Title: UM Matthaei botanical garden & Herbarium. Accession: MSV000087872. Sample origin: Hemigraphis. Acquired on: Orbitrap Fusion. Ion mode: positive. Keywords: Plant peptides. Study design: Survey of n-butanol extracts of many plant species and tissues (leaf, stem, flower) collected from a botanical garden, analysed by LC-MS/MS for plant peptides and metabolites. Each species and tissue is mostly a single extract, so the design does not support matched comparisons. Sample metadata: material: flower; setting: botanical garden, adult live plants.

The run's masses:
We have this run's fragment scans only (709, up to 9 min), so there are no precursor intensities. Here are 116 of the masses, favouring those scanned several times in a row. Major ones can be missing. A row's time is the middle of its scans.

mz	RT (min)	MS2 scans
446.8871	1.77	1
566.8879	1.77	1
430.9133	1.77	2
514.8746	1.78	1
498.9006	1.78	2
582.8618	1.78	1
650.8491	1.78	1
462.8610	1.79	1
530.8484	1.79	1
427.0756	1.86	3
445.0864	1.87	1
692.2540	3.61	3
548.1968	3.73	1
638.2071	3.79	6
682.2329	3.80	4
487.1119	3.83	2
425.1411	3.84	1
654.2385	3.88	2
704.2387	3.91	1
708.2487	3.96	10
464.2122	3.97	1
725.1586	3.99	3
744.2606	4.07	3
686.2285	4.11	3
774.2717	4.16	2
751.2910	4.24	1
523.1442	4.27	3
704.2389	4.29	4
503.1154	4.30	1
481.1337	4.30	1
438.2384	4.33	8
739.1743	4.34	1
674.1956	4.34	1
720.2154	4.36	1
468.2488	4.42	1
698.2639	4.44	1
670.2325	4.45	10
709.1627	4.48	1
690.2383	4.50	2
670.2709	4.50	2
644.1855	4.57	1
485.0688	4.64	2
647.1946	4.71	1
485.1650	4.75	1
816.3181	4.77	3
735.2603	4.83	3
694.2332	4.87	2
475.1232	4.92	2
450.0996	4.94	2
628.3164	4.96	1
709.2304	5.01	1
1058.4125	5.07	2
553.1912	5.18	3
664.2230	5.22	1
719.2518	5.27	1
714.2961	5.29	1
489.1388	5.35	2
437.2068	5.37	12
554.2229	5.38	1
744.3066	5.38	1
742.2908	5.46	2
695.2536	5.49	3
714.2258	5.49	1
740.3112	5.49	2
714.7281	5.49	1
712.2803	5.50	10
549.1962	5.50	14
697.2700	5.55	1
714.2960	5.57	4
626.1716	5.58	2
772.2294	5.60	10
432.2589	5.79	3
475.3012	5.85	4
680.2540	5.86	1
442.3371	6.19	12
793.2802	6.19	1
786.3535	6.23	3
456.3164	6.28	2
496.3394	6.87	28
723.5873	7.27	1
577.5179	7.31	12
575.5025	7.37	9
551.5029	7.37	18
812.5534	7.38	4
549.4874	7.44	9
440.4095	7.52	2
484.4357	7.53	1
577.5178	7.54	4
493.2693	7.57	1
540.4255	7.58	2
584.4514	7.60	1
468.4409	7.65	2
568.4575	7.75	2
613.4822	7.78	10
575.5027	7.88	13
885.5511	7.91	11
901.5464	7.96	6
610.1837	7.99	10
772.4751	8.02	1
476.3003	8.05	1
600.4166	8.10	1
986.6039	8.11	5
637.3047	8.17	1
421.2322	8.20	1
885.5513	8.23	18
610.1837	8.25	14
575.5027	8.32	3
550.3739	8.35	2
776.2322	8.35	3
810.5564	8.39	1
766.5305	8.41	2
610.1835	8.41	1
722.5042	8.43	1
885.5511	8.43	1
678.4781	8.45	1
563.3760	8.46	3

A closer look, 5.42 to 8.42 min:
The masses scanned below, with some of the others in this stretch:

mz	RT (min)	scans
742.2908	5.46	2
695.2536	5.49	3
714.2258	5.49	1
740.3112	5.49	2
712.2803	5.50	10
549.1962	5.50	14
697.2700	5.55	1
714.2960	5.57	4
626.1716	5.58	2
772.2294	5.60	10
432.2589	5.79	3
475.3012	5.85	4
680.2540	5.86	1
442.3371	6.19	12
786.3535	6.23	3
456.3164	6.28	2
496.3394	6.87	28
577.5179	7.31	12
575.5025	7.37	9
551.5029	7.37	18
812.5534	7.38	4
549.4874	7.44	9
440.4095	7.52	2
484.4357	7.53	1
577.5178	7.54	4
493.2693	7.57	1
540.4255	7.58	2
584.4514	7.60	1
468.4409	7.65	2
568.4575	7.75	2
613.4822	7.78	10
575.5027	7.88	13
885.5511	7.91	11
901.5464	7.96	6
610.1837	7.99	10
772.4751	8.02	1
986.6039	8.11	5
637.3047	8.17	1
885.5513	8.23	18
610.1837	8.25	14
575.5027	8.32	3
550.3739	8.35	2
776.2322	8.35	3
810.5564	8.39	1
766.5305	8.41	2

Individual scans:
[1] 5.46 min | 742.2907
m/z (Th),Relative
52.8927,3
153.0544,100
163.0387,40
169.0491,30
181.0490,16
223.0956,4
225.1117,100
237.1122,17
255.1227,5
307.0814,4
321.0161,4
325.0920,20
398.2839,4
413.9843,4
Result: Tentative composition C34H48NO17+. This ion alone may not settle the call. (p = 0.52).
Fragment ions:
- 398.2839 C29H36N+
- 325.0920 C15H17O8+
- 307.0814 C15H15O7+
- 255.1227 C13H19O5+
- 237.1122 C13H17O4+
- 225.1117 C12H17O4+
- 181.0490 C9H9O4+
- 169.0491 C8H9O4+
- 153.0544 C8H9O3+

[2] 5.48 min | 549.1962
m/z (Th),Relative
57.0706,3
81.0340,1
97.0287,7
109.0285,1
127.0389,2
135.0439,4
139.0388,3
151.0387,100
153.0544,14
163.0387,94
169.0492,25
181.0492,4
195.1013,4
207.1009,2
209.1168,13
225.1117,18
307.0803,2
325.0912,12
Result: Ion formula C27H33O12+; adduct and structure open. (p = 1.00).
Fragment ions:
- 325.0912 C15H17O8+
- 225.1117 C12H17O4+
- 209.1168 C12H17O3+
- 169.0492 C8H9O4+
- 153.0544 C8H9O3+
- 151.0387 C8H7O3+
- 97.0287 C5H5O2+

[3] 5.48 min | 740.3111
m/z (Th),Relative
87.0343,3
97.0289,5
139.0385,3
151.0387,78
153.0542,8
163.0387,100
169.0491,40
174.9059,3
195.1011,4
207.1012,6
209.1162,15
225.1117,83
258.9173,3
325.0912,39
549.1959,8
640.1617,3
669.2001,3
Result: Tentative composition C35H50NO16+. (p = 0.51).
Fragment ions:
- 549.1959 C27H33O12+ (C8H17NO4 lost)
- 325.0912 C15H17O8+
- 225.1117 C12H17O4+
- 207.1012 C12H15O3+
- 195.1011 C11H15O3+
- 169.0491 C8H9O4+
- 153.0542 C8H9O3+
- 151.0387 C8H7O3+
- 97.0289 C5H5O2+

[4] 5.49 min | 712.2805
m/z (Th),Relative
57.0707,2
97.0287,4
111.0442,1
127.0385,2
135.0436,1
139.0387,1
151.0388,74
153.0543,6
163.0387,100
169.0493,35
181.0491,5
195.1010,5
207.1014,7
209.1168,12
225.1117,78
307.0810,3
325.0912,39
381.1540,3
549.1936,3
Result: Likely formula C33H42O16 ([M+NH4]+, ion C33H46NO16+). (p = 0.95).
Fragment ions:
- 325.0912 C15H17O8+
- 225.1117 C12H17O4+
- 209.1168 C12H17O3+
- 207.1014 C12H15O3+
- 195.1010 C11H15O3+
- 181.0491 C9H9O4+
- 169.0493 C8H9O4+
- 153.0543 C8H9O3+
- 151.0388 C8H7O3+

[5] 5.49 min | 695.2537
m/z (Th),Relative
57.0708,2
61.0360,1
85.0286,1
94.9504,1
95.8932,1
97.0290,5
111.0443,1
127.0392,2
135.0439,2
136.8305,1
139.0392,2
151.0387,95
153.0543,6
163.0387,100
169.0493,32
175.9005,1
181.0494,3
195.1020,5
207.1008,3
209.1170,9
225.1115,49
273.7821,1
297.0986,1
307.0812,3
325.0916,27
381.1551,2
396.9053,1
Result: Appears at about the same time as scan 4, and together they fit one molecule, C33H42O16, as [M+NH4]+ there and [M+H]+ here. The ion is then C33H43O16+.
Fragment ions:
- 325.0916 C15H17O8+
- 225.1115 C12H17O4+
- 209.1170 C12H17O3+
- 195.1020 C11H15O3+
- 169.0493 C8H9O4+
- 153.0543 C8H9O3+
- 151.0387 C8H7O3+
- 97.0290 C5H5O2+

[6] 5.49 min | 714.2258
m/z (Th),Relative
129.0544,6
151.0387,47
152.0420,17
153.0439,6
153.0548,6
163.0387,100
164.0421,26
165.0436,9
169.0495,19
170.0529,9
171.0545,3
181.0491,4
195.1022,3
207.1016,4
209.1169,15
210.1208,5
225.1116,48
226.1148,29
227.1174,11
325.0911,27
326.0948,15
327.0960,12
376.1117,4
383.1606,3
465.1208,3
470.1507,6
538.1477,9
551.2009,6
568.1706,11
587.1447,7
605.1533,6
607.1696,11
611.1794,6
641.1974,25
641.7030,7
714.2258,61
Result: Precursor loses C6H10O4 to 568.1706. By mass alone: 153.0548 C8H9O3+. No formula scored well. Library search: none.

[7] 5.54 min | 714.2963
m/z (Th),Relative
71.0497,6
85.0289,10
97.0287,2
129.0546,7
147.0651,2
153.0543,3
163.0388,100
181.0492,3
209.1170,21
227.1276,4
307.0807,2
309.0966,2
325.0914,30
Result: Likely formula C33H44O16 ([M+NH4]+, ion C33H48NO16+). (p = 0.99).
Fragment ions:
- 325.0914 C15H17O8+
- 209.1170 C12H17O3+
- 129.0546 C6H9O3+
- 85.0289 C4H5O2+
- 71.0497 C4H7O+

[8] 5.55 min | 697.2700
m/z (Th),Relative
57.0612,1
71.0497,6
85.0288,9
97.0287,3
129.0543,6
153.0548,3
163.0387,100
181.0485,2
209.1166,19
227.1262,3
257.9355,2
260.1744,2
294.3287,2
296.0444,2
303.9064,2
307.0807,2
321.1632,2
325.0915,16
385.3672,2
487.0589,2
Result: Elutes with scan 7, and the two masses fit one molecule, C33H44O16, as [M+NH4]+ there and [M+H]+ here. So this ion is probably C33H45O16+.
Fragment ions:
- 325.0915 C15H17O8+
- 209.1166 C12H17O3+
- 129.0543 C6H9O3+
- 85.0288 C4H5O2+
- 71.0497 C4H7O+

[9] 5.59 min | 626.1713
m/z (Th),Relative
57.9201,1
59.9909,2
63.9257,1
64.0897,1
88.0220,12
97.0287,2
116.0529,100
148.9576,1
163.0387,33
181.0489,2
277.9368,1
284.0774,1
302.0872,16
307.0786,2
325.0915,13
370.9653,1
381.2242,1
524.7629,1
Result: Formula candidates: C28H36NO11S2+, score 0.09. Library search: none.

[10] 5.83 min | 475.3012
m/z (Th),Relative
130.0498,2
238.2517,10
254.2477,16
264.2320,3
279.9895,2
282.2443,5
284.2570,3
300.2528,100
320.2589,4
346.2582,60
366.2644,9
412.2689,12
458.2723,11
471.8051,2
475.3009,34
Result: Tentative composition C23H43N2O8+. (p = 0.51).
Fragment ions:
- 475.3009 precursor
- 412.2689 C22H38NO6+ (CH5NO2 lost)
- 366.2644 C21H36NO4+ (C2H7NO4 lost)
- 346.2582 C18H36NO5+ (C5H7NO3 lost)
- 300.2528 C17H34NO3+ (C6H9NO5 lost)
- 282.2443 C17H32NO2+ (C6H11NO6 lost)
- 254.2477 C16H32NO+

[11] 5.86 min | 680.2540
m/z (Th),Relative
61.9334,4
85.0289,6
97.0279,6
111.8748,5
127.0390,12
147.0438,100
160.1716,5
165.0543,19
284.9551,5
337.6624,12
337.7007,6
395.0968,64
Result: Likely formula C32H38O15 ([M+NH4]+, ion C32H42NO15+). (p = 0.96). Class: Cinnamic acids and derivatives.
Fragment ions:
- 395.0968 C18H19O10+
- 165.0543 C9H9O3+
- 147.0438 C9H7O2+
- 127.0390 C6H7O3+
- 97.0279 C5H5O2+
- 85.0289 C4H5O2+

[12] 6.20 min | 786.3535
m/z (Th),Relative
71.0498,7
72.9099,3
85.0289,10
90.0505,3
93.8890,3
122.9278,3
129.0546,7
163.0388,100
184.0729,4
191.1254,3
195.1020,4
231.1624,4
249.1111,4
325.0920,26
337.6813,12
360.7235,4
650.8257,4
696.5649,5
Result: By mass alone: 85.0289 C4H5O2+, 71.0498 C4H7O+. No formula scored well. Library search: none.

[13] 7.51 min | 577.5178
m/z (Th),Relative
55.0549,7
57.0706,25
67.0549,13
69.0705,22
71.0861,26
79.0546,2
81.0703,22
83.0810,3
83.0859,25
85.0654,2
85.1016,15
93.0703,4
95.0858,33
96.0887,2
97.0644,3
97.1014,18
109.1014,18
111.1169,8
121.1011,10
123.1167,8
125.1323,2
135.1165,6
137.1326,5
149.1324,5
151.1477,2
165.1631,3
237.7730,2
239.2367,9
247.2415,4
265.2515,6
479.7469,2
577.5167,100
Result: Tentative composition C37H69O4+.
Fragment ions:
- 577.5167 precursor
- 265.2515 C18H33O+
- 247.2415 C18H31+
- 239.2367 C16H31O+
- 165.1631 C12H21+
- 151.1477 C11H19+
- 149.1324 C11H17+
- 137.1326 C10H17+
- 135.1165 C10H15+
- 125.1323 C9H17+
- 123.1167 C9H15+
- 121.1011 C9H13+
- 111.1169 C8H15+
- 109.1014 C8H13+
- 97.1014 C7H13+
- 97.0644 C6H9O+
- 95.0858 C7H11+
- 93.0703 C7H9+
- 85.1016 C6H13+
- 85.0654 C5H9O+
- 83.0859 C6H11+
- 81.0703 C6H9+
- 79.0546 C6H7+
- 71.0861 C5H11+
- 69.0705 C5H9+
- 67.0549 C5H7+
- 57.0706 C4H9+
- 55.0549 C4H7+

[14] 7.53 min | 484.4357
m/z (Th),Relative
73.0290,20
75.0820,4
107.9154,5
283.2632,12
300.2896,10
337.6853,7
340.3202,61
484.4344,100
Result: Ion formula C29H58NO4+; adduct and structure open. (p = 0.92). Class: Fatty Acyls.
Fragment ions:
- 484.4344 precursor
- 340.3202 C21H42NO2+ (C8H16O2 lost)
- 300.2896 C18H38NO2+ (C11H20O2 lost)
- 283.2632 C18H35O2+
- 73.0290 C3H5O2+

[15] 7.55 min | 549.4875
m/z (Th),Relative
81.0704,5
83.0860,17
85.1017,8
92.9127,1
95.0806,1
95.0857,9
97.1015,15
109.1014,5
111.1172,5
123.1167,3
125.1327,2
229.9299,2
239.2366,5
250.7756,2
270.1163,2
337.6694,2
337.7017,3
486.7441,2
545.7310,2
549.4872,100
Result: Ion formula C35H65O4+; adduct and structure open. (p = 0.99).
Fragment ions:
- 549.4872 precursor
- 239.2366 C16H31O+
- 125.1327 C9H17+
- 123.1167 C9H15+
- 111.1172 C8H15+
- 109.1014 C8H13+
- 97.1015 C7H13+
- 95.0857 C7H11+
- 85.1017 C6H13+
- 83.0860 C6H11+
- 81.0704 C6H9+

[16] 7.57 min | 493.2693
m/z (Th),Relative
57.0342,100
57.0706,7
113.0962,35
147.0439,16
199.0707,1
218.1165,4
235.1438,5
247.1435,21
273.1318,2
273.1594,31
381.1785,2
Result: Tentative composition C29H37N2O5+. (p = 0.72).
Fragment ions:
- 273.1594 C16H21N2O2+
- 247.1435 C14H19N2O2+
- 235.1438 C13H19N2O2+
- 147.0439 C9H7O2+
- 113.0962 C7H13O+
- 57.0706 C4H9+
- 57.0342 C3H5O+

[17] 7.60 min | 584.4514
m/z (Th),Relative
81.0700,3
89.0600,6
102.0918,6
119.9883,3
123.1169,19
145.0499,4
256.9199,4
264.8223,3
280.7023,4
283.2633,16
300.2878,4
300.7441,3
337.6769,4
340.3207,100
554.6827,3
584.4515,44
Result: Likely formula C33H61NO7 ([M+H]+, ion C33H62NO7+). (p = 0.89). Class: Fatty Acyls.
Fragment ions:
- 584.4515 precursor
- 340.3207 C21H42NO2+
- 283.2633 C18H35O2+
- 145.0499 C6H9O4+
- 123.1169 C9H15+
- 102.0918 C5H12NO+
Structure candidates for C33H61NO7 [M+H]+, most likely first:
- CCCCCCCCCCCCCCCC(=O)OCCN1C(C)(C)CC(OC(=O)CCC(=O)OCCO)CC1(C)C (in silico): 19%
- something else: 81%

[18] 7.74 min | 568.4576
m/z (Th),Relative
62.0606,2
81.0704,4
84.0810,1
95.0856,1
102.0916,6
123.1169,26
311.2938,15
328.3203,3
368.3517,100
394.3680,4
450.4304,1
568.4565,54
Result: Ion formula C33H62NO6+; adduct and structure open. (p = 0.99). Class: Fatty Acyls.
Fragment ions:
- 568.4565 precursor
- 394.3680 C25H48NO2+ (C8H14O4 lost)
- 368.3517 C23H46NO2+
- 311.2938 C20H39O2+
- 123.1169 C9H15+
- 102.0916 C5H12NO+

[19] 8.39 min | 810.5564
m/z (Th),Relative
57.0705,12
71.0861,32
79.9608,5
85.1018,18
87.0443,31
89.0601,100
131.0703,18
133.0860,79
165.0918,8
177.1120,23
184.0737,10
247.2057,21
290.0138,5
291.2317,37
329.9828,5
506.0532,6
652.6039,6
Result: Likely formula C41H76O14 ([M+NH4]+, ion C41H80NO14+). (p = 0.92). Class: Phenol ethers.
Fragment ions:
- 291.2317 C19H31O2+
- 290.0138 C9H8NO10+
- 247.2057 C17H27O+
- 177.1120 C8H17O4+
- 165.0918 C10H13O2+
- 133.0860 C6H13O3+
- 131.0703 C6H11O3+
- 89.0601 C4H9O2+
- 87.0443 C4H7O2+
- 85.1018 C6H13+
- 71.0861 C5H11+
- 57.0705 C4H9+
Structure candidates for C41H76O14 [M+NH4]+, most likely first:
- CCCCCCCCCc1ccc(OCCOCCOCCOCCOCCOCCOCCOCCOCCOCCOCCOCCOCCO)cc1: 46%
- CCCCCCC(C)(C)c1ccc(OCCOCCOCCOCCOCCOCCOCCOCCOCCOCCOCCOCCOCCO)cc1: 7%
- CCC(C)CCC(CC)c1ccc(OCCOCCOCCOCCOCCOCCOCCOCCOCCOCCOCCOCCOCCO)cc1: 5%
- CCCCCC(C)(CC)c1ccc(OCCOCCOCCOCCOCCOCCOCCOCCOCCOCCOCCOCCOCCO)cc1: 4%
- something else: 38%

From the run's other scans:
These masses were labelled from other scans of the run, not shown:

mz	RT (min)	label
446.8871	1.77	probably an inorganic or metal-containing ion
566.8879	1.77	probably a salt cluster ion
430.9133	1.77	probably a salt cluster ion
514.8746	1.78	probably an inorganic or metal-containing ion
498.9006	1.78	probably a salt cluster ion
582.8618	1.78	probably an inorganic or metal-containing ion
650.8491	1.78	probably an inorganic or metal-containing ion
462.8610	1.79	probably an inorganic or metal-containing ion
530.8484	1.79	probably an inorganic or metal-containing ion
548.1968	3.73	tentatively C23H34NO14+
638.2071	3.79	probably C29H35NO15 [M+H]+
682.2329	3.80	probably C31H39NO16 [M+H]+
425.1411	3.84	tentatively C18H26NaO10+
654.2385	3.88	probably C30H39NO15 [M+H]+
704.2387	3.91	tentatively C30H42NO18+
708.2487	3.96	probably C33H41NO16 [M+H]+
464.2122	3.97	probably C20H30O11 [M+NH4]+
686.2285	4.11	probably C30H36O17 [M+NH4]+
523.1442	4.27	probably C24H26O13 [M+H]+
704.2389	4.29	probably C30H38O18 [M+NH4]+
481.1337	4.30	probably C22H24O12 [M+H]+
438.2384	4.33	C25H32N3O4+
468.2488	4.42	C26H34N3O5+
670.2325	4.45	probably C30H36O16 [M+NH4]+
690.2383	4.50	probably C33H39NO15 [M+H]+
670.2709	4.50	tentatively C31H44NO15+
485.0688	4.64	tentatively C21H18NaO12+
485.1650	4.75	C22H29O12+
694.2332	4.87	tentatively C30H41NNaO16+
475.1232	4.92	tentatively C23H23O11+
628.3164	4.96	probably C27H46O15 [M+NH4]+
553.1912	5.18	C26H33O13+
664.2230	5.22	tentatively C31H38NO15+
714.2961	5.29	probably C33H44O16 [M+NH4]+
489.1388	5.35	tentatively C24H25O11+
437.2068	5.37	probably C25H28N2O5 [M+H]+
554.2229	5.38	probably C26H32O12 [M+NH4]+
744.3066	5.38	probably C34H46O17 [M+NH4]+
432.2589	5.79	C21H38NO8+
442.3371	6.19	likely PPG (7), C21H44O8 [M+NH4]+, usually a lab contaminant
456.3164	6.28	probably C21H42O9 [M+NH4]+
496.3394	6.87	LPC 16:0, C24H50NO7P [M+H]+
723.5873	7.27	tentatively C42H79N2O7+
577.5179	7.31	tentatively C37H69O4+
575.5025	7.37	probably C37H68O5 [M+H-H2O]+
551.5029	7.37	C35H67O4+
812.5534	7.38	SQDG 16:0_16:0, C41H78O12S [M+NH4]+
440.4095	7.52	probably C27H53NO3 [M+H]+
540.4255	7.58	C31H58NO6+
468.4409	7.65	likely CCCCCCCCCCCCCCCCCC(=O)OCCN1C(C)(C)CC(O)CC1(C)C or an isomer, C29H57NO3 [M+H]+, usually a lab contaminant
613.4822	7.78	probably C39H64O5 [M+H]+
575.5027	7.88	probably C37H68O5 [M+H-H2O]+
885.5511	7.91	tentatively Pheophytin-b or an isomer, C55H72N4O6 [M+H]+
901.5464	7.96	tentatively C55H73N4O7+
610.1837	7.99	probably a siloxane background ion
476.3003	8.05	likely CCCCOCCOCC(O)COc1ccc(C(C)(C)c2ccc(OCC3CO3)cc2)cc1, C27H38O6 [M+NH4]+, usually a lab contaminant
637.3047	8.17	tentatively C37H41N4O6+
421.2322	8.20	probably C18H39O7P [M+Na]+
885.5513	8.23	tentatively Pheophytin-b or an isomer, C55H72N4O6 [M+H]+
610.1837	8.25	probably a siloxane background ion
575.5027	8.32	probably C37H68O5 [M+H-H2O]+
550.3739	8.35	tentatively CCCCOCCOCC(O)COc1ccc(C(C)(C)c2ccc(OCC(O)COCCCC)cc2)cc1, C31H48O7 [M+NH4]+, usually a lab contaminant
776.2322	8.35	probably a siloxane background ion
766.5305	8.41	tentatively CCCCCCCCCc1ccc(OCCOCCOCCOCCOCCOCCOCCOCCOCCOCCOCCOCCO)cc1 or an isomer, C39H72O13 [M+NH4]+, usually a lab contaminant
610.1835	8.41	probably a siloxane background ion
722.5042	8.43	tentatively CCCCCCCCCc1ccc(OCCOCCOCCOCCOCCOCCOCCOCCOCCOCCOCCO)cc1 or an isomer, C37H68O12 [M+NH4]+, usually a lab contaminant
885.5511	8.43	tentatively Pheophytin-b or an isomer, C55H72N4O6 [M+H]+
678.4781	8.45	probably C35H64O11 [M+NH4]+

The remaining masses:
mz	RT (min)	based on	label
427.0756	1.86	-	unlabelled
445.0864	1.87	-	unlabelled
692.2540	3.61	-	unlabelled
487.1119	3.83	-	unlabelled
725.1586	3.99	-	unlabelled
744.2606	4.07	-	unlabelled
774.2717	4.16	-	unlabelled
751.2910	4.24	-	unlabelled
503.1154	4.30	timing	probably [M+Na]+ of the molecule that gives 481.1337 (C22H24O12)
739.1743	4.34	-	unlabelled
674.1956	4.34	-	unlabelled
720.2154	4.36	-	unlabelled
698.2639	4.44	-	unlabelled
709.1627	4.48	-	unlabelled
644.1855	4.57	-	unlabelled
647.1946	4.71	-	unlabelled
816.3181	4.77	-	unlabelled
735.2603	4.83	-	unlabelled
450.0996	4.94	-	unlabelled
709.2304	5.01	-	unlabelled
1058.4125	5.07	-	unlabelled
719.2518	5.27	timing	probably [M+Na]+ of the molecule that gives 714.2961 (C33H44O16)
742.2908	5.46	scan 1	tentatively C34H48NO17+
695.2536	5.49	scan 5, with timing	probably [M+H]+ of the molecule that gives 712.2803 (C33H42O16)
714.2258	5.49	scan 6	unlabelled
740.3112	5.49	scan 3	tentatively C35H50NO16+
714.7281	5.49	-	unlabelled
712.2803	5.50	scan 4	probably C33H42O16 [M+NH4]+
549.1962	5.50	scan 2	C27H33O12+
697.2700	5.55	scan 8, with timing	probably [M+H]+ of the molecule that gives 714.2960 (C33H44O16)
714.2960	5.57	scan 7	probably C33H44O16 [M+NH4]+
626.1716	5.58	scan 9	unlabelled
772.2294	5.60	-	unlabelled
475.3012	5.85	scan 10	tentatively C23H43N2O8+
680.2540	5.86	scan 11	probably C32H38O15 [M+NH4]+
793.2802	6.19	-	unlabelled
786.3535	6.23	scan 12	unlabelled
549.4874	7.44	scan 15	C35H65O4+
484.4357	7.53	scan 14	C29H58NO4+
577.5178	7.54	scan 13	tentatively C37H69O4+
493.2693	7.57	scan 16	tentatively C29H37N2O5+
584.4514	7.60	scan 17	probably C33H61NO7 [M+H]+
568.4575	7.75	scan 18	C33H62NO6+
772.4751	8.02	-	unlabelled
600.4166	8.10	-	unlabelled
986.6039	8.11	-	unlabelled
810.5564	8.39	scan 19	probably C41H76O14 [M+NH4]+
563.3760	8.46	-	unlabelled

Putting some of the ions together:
- At 4.30 min, 2 masses probably come from one molecule, C22H24O12: 481.1337 [M+H]+ and 503.1154 [M+Na]+.
- At 5.29 min, 2 masses probably come from one molecule, C33H44O16: 714.2961 [M+NH4]+ and 719.2518 [M+Na]+.
- At 5.50 min, 2 masses probably come from one molecule, C33H42O16: 712.2803 [M+NH4]+ and 695.2536 [M+H]+.
- At 5.57 min, 2 masses probably come from one molecule, C33H44O16: 714.2960 [M+NH4]+ and 697.2700 [M+H]+.